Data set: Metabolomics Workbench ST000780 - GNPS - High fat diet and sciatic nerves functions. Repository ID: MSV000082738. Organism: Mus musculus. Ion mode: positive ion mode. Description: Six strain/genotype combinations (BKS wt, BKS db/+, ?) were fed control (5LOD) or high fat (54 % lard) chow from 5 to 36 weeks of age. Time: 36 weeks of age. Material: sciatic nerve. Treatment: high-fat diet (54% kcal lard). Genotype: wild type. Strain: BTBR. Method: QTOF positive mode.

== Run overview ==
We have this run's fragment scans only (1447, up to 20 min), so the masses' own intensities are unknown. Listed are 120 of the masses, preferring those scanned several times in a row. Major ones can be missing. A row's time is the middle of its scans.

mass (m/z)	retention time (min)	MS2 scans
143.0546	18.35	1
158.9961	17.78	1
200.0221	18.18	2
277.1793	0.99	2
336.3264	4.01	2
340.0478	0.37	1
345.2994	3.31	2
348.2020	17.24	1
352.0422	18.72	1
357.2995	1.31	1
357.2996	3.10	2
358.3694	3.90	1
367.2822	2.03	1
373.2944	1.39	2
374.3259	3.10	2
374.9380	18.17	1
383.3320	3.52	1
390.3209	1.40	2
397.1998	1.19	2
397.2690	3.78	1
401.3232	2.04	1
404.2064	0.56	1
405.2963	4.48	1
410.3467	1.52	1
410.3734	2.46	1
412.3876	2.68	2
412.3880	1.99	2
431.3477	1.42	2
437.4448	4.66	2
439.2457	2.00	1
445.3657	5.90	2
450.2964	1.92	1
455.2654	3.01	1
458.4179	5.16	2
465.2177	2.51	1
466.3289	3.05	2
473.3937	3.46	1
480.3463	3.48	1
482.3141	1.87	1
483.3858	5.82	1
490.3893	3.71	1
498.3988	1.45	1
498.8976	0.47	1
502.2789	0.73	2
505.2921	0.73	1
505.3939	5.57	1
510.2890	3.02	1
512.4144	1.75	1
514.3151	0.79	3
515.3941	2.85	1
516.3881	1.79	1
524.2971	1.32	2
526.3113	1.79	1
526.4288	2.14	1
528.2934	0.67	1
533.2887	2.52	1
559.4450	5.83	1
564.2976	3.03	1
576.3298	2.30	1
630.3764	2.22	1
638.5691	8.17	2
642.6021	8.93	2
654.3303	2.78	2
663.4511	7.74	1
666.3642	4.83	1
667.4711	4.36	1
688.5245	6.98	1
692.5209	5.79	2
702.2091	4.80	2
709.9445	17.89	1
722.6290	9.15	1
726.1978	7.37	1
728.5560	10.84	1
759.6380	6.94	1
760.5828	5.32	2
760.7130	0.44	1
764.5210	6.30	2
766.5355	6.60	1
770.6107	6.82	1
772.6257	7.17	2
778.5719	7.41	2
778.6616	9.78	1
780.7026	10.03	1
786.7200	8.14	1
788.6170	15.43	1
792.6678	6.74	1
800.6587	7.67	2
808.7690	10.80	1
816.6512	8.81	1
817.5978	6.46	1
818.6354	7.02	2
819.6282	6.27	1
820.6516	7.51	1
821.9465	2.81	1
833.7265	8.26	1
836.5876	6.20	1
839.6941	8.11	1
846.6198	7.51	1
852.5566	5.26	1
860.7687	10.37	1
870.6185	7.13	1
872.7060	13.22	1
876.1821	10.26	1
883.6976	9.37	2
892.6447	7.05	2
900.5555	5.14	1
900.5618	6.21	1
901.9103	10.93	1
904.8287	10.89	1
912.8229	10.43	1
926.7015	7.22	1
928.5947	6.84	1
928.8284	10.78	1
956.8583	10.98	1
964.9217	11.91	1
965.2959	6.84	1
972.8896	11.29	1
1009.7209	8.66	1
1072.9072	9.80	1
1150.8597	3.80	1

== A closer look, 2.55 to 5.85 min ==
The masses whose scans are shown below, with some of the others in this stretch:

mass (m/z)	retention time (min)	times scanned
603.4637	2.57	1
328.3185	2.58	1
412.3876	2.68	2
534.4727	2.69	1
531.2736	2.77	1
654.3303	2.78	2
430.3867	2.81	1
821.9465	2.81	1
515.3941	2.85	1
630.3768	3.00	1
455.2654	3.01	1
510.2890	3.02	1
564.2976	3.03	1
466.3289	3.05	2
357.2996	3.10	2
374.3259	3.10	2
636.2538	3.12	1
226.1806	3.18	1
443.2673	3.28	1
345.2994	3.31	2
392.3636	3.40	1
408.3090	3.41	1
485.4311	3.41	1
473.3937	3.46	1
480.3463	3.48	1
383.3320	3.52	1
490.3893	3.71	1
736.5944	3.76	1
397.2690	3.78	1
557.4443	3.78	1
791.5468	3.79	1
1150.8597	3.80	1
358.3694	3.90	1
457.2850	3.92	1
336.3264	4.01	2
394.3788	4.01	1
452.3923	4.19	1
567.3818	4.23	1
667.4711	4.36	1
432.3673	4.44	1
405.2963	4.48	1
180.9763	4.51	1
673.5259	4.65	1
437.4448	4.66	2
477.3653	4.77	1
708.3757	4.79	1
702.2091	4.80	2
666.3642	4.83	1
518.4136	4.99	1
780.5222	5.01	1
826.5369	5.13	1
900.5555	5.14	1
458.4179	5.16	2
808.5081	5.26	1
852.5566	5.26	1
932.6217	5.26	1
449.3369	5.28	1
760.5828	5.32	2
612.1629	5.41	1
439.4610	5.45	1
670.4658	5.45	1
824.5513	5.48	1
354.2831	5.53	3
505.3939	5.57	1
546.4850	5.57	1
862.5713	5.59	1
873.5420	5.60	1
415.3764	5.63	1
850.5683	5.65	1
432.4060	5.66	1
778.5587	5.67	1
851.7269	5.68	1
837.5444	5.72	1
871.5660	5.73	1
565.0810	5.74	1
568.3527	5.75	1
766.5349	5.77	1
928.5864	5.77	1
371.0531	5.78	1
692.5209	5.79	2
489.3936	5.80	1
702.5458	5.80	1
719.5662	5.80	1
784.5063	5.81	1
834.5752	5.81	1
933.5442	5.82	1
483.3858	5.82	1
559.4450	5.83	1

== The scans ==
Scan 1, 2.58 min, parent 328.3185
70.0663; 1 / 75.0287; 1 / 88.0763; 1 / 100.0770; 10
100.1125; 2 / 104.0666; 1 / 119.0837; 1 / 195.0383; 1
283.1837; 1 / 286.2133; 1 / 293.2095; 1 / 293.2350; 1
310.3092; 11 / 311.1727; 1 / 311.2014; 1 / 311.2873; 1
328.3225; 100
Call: Tentative composition C20H42NO2+. This scan alone may not settle the call. Confidence 0.80.
Peak formulas, by exact mass:
70.0663 = C4H8N+
88.0763 = C4H10NO+
100.0770 = C5H10NO+
100.1125 = C6H14N+
310.3092 = C20H40NO+
328.3225 = C20H42NO2+ precursor

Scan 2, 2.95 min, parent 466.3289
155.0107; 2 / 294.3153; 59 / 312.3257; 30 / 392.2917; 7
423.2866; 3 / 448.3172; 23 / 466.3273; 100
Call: C23H49NO6P+; most likely C23H48NO6P as [M+H]+. No structure assigned. Confidence 0.98. Class: Glycerophospholipids.
Peak formulas, by exact mass:
294.3153 = C20H40N+
312.3257 = C20H42NO+
392.2917 = C20H43NO4P+
423.2866 = C21H44O6P+
448.3172 = C23H47NO5P+
466.3273 = C23H49NO6P+ precursor

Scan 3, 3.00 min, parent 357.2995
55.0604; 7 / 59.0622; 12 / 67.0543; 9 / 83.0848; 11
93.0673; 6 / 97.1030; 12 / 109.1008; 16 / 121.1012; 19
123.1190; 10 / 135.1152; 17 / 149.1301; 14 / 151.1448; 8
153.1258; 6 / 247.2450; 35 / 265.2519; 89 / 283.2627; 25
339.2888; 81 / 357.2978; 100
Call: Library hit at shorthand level: MG 18:1 | C21H40O4 | [M+H]+. The chain is known only by its carbons and double bonds. Class: monoacylglycerol.
Peak formulas, by exact mass:
67.0543 = C5H7+
83.0848 = C6H11+
109.1008 = C8H13+
121.1012 = C9H13+
265.2519 = C18H33O+
283.2627 = C18H35O2+
339.2888 = C21H39O3+
357.2978 = C21H41O4+ precursor

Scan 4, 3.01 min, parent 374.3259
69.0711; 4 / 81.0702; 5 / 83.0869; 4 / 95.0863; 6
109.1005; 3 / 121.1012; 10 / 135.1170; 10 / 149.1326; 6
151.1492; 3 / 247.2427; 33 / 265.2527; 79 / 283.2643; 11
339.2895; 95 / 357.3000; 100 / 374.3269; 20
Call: Comes out with scan 3, and the two masses fit one molecule, C21H40O4, as [M+H]+ there and [M+NH4]+ here. [M+NH4]+ of MG 18:1, C21H40O4. Confidence 0.91.
Peak formulas, by exact mass:
81.0702 = C6H9+
83.0869 = C6H11+
95.0863 = C7H11+
121.1012 = C9H13+
135.1170 = C10H15+
149.1326 = C11H17+
247.2427 = C18H31+
265.2527 = C18H33O+
283.2643 = C18H35O2+
339.2895 = C21H39O3+
357.3000 = C21H41O4+
374.3269 = C21H44NO4+ precursor

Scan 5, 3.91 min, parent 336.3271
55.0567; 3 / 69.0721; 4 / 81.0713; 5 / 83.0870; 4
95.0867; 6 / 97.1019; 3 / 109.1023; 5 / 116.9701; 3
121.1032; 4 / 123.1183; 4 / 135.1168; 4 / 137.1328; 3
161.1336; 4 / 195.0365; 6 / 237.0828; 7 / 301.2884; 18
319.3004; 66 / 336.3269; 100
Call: The ion is C22H42NO+. Confidence 0.99.
Peak formulas, by exact mass:
81.0713 = C6H9+
95.0867 = C7H11+
97.1019 = C7H13+
109.1023 = C8H13+
123.1183 = C9H15+
135.1168 = C10H15+
137.1328 = C10H17+
161.1336 = C12H17+
301.2884 = C22H37+
319.3004 = C22H39O+
336.3269 = C22H42NO+ precursor

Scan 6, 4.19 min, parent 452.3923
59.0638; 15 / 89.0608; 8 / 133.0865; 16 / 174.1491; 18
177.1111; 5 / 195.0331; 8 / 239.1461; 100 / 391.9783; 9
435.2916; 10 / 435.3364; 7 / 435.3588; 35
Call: Tentative composition C24H54NO6+. The call may need more than this one scan.

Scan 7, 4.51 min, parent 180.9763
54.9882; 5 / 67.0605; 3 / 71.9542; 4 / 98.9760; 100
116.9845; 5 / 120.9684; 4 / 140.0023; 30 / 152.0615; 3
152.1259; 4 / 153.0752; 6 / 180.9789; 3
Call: Likely inorganic or metal-containing ion. Confidence 0.80.

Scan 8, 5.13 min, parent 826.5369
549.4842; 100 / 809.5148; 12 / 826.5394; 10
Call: A weak lead: PI 32:1, C41H77O13P, [M+NH4]+. Confidence 0.68.
Peak formulas, by exact mass:
809.5148 = C41H78O13P+
826.5394 = C41H81NO13P+ precursor

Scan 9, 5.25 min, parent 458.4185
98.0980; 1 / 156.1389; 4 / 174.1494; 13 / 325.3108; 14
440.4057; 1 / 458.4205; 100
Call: C27H56NO4+; most likely C27H55NO4 as [M+H]+. No structure assigned. Confidence 0.94. Class: Fatty Acyls.
Structure candidates for C27H55NO4 [M+H]+, most likely first:
10% CCCCCCCCCCCCCCCCCC(=O)OC(C)CN(CC(C)O)CC(C)O (in silico)
90% none of these
Peak formulas, by exact mass:
156.1389 = C9H18NO+
174.1494 = C9H20NO2+
325.3108 = C21H41O2+
458.4205 = C27H56NO4+ precursor

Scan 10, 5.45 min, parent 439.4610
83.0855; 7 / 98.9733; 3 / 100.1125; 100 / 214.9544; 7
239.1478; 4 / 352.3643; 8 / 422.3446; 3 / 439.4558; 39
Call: The ion is C28H59N2O+. This scan alone may not settle the call. Confidence 0.91.
Peak formulas, by exact mass:
83.0855 = C6H11+
100.1125 = C6H14N+

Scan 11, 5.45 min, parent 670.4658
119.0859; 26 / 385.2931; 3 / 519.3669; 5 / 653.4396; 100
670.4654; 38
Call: C40H64NO7+; most likely C40H60O7 as [M+NH4]+. No structure assigned. Confidence 0.79.
Peak formulas, by exact mass:
119.0859 = C9H11+
519.3669 = C31H51O6+
653.4396 = C40H61O7+
670.4654 = C40H64NO7+ precursor

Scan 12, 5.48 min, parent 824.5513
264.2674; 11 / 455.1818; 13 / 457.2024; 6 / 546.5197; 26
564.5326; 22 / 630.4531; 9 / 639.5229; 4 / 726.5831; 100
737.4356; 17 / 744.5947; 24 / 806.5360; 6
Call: Tentative composition C42H82NO12S+.

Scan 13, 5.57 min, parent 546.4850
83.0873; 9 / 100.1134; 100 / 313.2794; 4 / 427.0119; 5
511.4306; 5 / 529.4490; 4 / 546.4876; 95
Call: Tentative formulas, best first: C35H64NO3+ 0.42. Fragments with one fitting formula: 100.1134 C6H14N+.

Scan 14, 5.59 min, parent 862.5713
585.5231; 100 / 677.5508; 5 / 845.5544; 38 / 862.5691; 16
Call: A weak lead: PI O-36:4, C45H81O12P, [M+NH4]+. This scan alone may not settle the call. Confidence 0.64.
Peak formulas, by exact mass:
585.5231 = C39H69O3+
677.5508 = C38H78O7P+
845.5544 = C45H82O12P+

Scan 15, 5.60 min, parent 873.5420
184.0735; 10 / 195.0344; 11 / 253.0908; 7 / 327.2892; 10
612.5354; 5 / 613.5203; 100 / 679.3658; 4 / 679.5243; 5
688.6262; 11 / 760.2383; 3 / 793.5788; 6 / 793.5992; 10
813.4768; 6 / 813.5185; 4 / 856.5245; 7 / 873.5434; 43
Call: Probably PI 37:4, C46H81O13P, as [M+H]+. This scan alone may not settle the call. Confidence 0.90.
Peak formulas, by exact mass:
253.0908 = C9H17O8+
327.2892 = C20H39O3+
613.5203 = C40H69O4+
873.5434 = C46H82O13P+ precursor

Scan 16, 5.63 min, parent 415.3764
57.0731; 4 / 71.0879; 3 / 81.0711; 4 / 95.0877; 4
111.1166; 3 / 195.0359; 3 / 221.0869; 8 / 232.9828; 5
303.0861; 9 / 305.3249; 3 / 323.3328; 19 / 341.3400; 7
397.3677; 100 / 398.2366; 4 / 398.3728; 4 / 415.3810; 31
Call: A weak lead: MG 22:0, C25H50O4, [M+H]+. This scan alone may not settle the call. Confidence 0.54.
Peak formulas, by exact mass:
323.3328 = C22H43O+
341.3400 = C22H45O2+
397.3677 = C25H49O3+
415.3810 = C25H51O4+ precursor

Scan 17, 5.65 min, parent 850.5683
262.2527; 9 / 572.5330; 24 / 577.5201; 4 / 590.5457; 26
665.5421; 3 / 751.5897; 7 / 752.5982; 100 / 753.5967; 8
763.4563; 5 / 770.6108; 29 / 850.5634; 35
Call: The ion is C44H84NO12S+.

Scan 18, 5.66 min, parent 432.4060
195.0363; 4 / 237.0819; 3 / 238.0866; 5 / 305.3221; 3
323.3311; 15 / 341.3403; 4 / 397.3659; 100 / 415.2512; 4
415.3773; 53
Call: Appears at about the same time as scan 16, and together they fit one molecule, C25H50O4, as [M+H]+ there and [M+NH4]+ here. A weak lead: MG 22:0, C25H50O4, [M+NH4]+. Confidence 0.66.
Peak formulas, by exact mass:
323.3311 = C22H43O+
341.3403 = C22H45O2+
397.3659 = C25H49O3+
415.3773 = C25H51O4+

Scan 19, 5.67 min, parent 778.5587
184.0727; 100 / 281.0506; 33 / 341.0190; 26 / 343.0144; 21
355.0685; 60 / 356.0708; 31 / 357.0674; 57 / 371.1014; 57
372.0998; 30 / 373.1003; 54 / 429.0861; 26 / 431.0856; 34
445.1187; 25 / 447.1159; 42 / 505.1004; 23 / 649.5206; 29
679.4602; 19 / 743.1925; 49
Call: Precursor loses C5H7NO3 to 649.5206.

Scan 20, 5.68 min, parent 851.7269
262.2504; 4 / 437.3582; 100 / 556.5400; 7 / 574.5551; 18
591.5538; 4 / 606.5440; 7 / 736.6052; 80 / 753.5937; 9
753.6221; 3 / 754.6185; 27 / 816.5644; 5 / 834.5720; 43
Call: Elutes with scan 16, and together they fit one molecule, C25H50O4, as [M+H]+ there and [2M+Na]+ here. That would make the ion C50H100NaO8+.

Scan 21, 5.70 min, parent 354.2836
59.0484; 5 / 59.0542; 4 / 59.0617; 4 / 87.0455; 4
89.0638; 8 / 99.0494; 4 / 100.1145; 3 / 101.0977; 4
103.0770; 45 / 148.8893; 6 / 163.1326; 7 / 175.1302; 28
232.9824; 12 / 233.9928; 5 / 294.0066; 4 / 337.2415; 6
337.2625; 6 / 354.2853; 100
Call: Fragments with one fitting formula: 163.1326 C8H19O3+, 59.0617 C2H7N2+, 59.0484 C3H7O+.

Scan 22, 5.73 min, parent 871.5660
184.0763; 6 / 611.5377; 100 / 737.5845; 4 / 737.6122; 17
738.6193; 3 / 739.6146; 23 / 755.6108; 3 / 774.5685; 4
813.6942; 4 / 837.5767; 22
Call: Probably PI O-38:5, C47H83O12P, as [M+H]+. Confidence 0.79.
Peak formulas, by exact mass:
611.5377 = C41H71O3+
739.6146 = C44H83O8+

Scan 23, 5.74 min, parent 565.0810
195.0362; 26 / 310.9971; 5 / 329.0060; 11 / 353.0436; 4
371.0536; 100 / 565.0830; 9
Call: Tentative formulas, best first: C27H22N2O8PS+ 0.13; C16H27N2O16P2+ 0.13.

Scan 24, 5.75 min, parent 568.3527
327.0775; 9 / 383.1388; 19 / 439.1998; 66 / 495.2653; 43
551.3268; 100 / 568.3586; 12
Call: C34H51NO4P+; most likely C34H47O4P as [M+NH4]+. No structure assigned. Confidence 0.90.
Structure candidates for C34H47O4P [M+NH4]+, most likely first:
22% bis(2,4-ditert-butylphenyl) phenyl phosphate, CC(C)(C)c1ccc(OP(=O)(Oc2ccccc2)Oc2ccc(C(C)(C)C)cc2C(C)(C)C)c(C(C)(C)C)c1
12% CC(C)(C)c1ccc(OP(=O)(Oc2ccc(C(C)(C)C)cc2)Oc2ccc(C(C)(C)C)cc2C(C)(C)C)cc1 (in silico)
66% none of these
Peak formulas, by exact mass:
327.0775 = C18H16O4P+
383.1388 = C22H24O4P+
495.2653 = C30H40O4P+
551.3268 = C34H48O4P+
568.3586 = C34H51NO4P+ precursor

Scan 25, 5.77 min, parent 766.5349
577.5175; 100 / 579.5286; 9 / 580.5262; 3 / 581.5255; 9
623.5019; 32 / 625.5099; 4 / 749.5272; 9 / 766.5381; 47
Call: Tentative composition C43H77NO8P+. Confidence 0.65.
Peak formulas, by exact mass:
577.5175 = C37H69O4+
766.5381 = C43H77NO8P+ precursor

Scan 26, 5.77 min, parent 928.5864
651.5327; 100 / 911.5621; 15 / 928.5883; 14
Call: A weak lead: PI 40:6, C49H83O13P, [M+NH4]+. Confidence 0.58.
Peak formulas, by exact mass:
911.5621 = C49H84O13P+
928.5883 = C49H87NO13P+ precursor

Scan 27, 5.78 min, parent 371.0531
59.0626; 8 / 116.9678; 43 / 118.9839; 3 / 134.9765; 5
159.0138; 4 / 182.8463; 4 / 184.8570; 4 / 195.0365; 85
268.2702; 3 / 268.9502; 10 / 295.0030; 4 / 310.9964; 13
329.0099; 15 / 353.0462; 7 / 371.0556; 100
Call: Likely metal adduct ion. Confidence 0.78.

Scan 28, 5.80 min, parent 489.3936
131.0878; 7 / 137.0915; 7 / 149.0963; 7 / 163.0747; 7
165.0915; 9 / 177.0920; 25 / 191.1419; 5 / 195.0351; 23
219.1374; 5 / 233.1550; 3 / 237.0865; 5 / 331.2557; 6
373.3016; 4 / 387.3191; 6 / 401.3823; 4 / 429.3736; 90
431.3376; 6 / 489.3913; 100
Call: Tentative composition C31H53O4+. This scan alone may not settle the call. Confidence 0.83.
Peak formulas, by exact mass:
149.0963 = C10H13O+
163.0747 = C10H11O2+
165.0915 = C10H13O2+
177.0920 = C11H13O2+
219.1374 = C14H19O2+
429.3736 = C29H49O2+
489.3913 = C31H53O4+ precursor

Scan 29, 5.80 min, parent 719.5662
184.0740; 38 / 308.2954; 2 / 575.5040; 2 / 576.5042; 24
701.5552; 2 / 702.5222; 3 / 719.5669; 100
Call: Tentative composition C39H80N2O7P+. Confidence 0.65.
Peak formulas, by exact mass:
184.0740 = C5H15NO4P+
308.2954 = C20H38NO+
719.5669 = C39H80N2O7P+ precursor

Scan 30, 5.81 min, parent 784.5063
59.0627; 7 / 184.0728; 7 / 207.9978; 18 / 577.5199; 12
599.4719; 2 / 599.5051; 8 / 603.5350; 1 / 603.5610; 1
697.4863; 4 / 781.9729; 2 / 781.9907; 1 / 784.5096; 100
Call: C40H76NNaO10P+; most likely C40H76NO10P as [M+Na]+. No structure assigned. Confidence 0.90. Class: Glycerophospholipids.
Peak formulas, by exact mass:
207.9978 = C3H8NNaO6P+
599.4719 = C38H63O5+
784.5096 = C40H76NNaO10P+ precursor

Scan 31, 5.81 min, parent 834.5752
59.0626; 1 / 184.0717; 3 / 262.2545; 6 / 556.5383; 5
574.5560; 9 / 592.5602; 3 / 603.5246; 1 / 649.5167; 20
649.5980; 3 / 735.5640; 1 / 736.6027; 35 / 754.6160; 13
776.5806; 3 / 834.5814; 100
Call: Tentative composition C44H84NO11S+. Confidence 0.75.
Peak formulas, by exact mass:
262.2545 = C18H32N+
574.5560 = C38H72NO2+
649.5167 = C43H69O4+
649.5980 = C42H81O2S+
754.6160 = C44H84NO8+
834.5814 = C44H84NO11S+ precursor

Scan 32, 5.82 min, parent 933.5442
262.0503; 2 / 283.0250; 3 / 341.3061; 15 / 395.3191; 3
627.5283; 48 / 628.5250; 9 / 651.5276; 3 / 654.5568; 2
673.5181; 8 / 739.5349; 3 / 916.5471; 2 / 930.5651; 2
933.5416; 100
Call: Appears at about the same time as scan 26, and the two masses fit one molecule, C49H83O13P, as [M+NH4]+ there and [M+Na]+ here. Probably PI 40:6, C49H83O13P, as [M+Na]+. Confidence 0.75.
Peak formulas, by exact mass:
341.3061 = C21H41O3+
395.3191 = C24H43O4+
933.5416 = C49H83NaO13P+ precursor

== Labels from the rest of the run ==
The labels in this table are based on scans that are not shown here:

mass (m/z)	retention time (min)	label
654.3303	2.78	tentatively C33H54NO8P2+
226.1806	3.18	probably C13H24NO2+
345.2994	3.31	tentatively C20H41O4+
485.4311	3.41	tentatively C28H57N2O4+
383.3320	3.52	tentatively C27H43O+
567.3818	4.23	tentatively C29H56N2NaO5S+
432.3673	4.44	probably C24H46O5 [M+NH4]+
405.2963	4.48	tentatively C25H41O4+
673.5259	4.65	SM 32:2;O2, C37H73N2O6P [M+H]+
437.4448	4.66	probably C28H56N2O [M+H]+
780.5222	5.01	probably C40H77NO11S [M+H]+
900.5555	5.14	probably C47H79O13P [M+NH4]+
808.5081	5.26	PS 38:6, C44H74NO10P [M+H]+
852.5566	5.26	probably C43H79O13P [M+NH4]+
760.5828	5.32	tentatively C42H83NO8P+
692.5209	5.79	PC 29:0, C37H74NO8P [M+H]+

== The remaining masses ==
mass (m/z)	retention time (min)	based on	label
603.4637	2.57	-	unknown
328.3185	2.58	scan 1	tentatively C20H42NO2+
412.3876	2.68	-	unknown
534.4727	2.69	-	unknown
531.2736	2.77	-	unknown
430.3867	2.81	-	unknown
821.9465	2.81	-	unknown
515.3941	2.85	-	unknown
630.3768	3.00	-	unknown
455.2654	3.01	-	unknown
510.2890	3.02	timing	probably [M+2Na-H]+ of the molecule that gives 466.3289 (C23H48NO6P)
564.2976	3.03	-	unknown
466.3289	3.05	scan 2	probably C23H48NO6P [M+H]+
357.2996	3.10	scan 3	putatively MG 18:1, C21H40O4 [M+H]+
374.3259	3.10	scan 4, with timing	probably [M+NH4]+ of the molecule that gives 357.2996 (putatively MG 18:1)
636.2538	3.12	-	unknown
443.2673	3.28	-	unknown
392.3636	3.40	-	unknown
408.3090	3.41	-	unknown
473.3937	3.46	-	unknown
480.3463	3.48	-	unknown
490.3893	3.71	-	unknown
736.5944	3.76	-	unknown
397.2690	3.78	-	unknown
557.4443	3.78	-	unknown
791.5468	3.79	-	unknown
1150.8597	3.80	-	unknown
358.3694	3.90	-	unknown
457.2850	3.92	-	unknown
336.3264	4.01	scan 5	C22H42NO+
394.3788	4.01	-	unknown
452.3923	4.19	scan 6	tentatively C24H54NO6+
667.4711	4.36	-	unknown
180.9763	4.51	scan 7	probably an inorganic or metal-containing ion
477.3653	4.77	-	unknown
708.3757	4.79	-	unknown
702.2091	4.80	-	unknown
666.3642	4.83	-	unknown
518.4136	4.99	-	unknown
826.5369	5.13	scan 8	tentatively PI 32:1, C41H77O13P [M+NH4]+
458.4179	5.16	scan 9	probably C27H55NO4 [M+H]+
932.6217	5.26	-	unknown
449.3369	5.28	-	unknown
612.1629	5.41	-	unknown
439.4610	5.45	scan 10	probably C28H59N2O+
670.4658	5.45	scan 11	probably C40H60O7 [M+NH4]+
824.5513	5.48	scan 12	tentatively C42H82NO12S+
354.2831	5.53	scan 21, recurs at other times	unknown (perhaps background, or a peak's tail)
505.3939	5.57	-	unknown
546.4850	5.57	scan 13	unknown
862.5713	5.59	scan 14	tentatively PI O-36:4, C45H81O12P [M+NH4]+
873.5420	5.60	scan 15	likely PI 37:4, C46H81O13P [M+H]+
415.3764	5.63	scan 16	tentatively MG 22:0, C25H50O4 [M+H]+
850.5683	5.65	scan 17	probably C44H84NO12S+
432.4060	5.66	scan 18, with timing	probably [M+NH4]+ of the molecule that gives 415.3764 (tentatively MG 22:0)
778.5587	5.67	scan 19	unknown
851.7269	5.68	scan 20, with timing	probably [2M+Na]+ of the molecule that gives 415.3764 (tentatively MG 22:0)
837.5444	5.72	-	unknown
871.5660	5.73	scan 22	likely PI O-38:5, C47H83O12P [M+H]+
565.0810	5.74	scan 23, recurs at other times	unknown (perhaps background, or a peak's tail)
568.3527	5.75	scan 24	probably C34H47O4P [M+NH4]+
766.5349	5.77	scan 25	tentatively C43H77NO8P+
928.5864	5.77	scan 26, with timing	probably [M+NH4]+ of the molecule that gives 933.5442 (likely PI 40:6)
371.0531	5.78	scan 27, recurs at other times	probably a metal adduct ion (perhaps background, or a peak's tail)
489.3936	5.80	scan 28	tentatively C31H53O4+
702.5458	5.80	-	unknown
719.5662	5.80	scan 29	tentatively C39H80N2O7P+
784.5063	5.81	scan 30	probably C40H76NO10P [M+Na]+
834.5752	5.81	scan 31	tentatively C44H84NO11S+
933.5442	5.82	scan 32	likely PI 40:6, C49H83O13P [M+Na]+
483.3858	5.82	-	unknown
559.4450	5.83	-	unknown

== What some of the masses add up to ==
- At 3.05 min, 2 masses probably come from one molecule, C23H48NO6P: 466.3289 [M+H]+ and 510.2890 [M+2Na-H]+.
- At 3.10 min, 2 masses probably come from one molecule, putatively MG 18:1 (C21H40O4): 357.2996 [M+H]+ and 374.3259 [M+NH4]+.
- At 5.63 min, 3 masses probably come from one molecule, tentatively MG 22:0 (C25H50O4): 415.3764 [M+H]+, 432.4060 [M+NH4]+ and 851.7269 [2M+Na]+.
- At 5.82 min, 2 masses probably come from one molecule, likely PI 40:6 (C49H83O13P): 933.5442 [M+Na]+ and 928.5864 [M+NH4]+.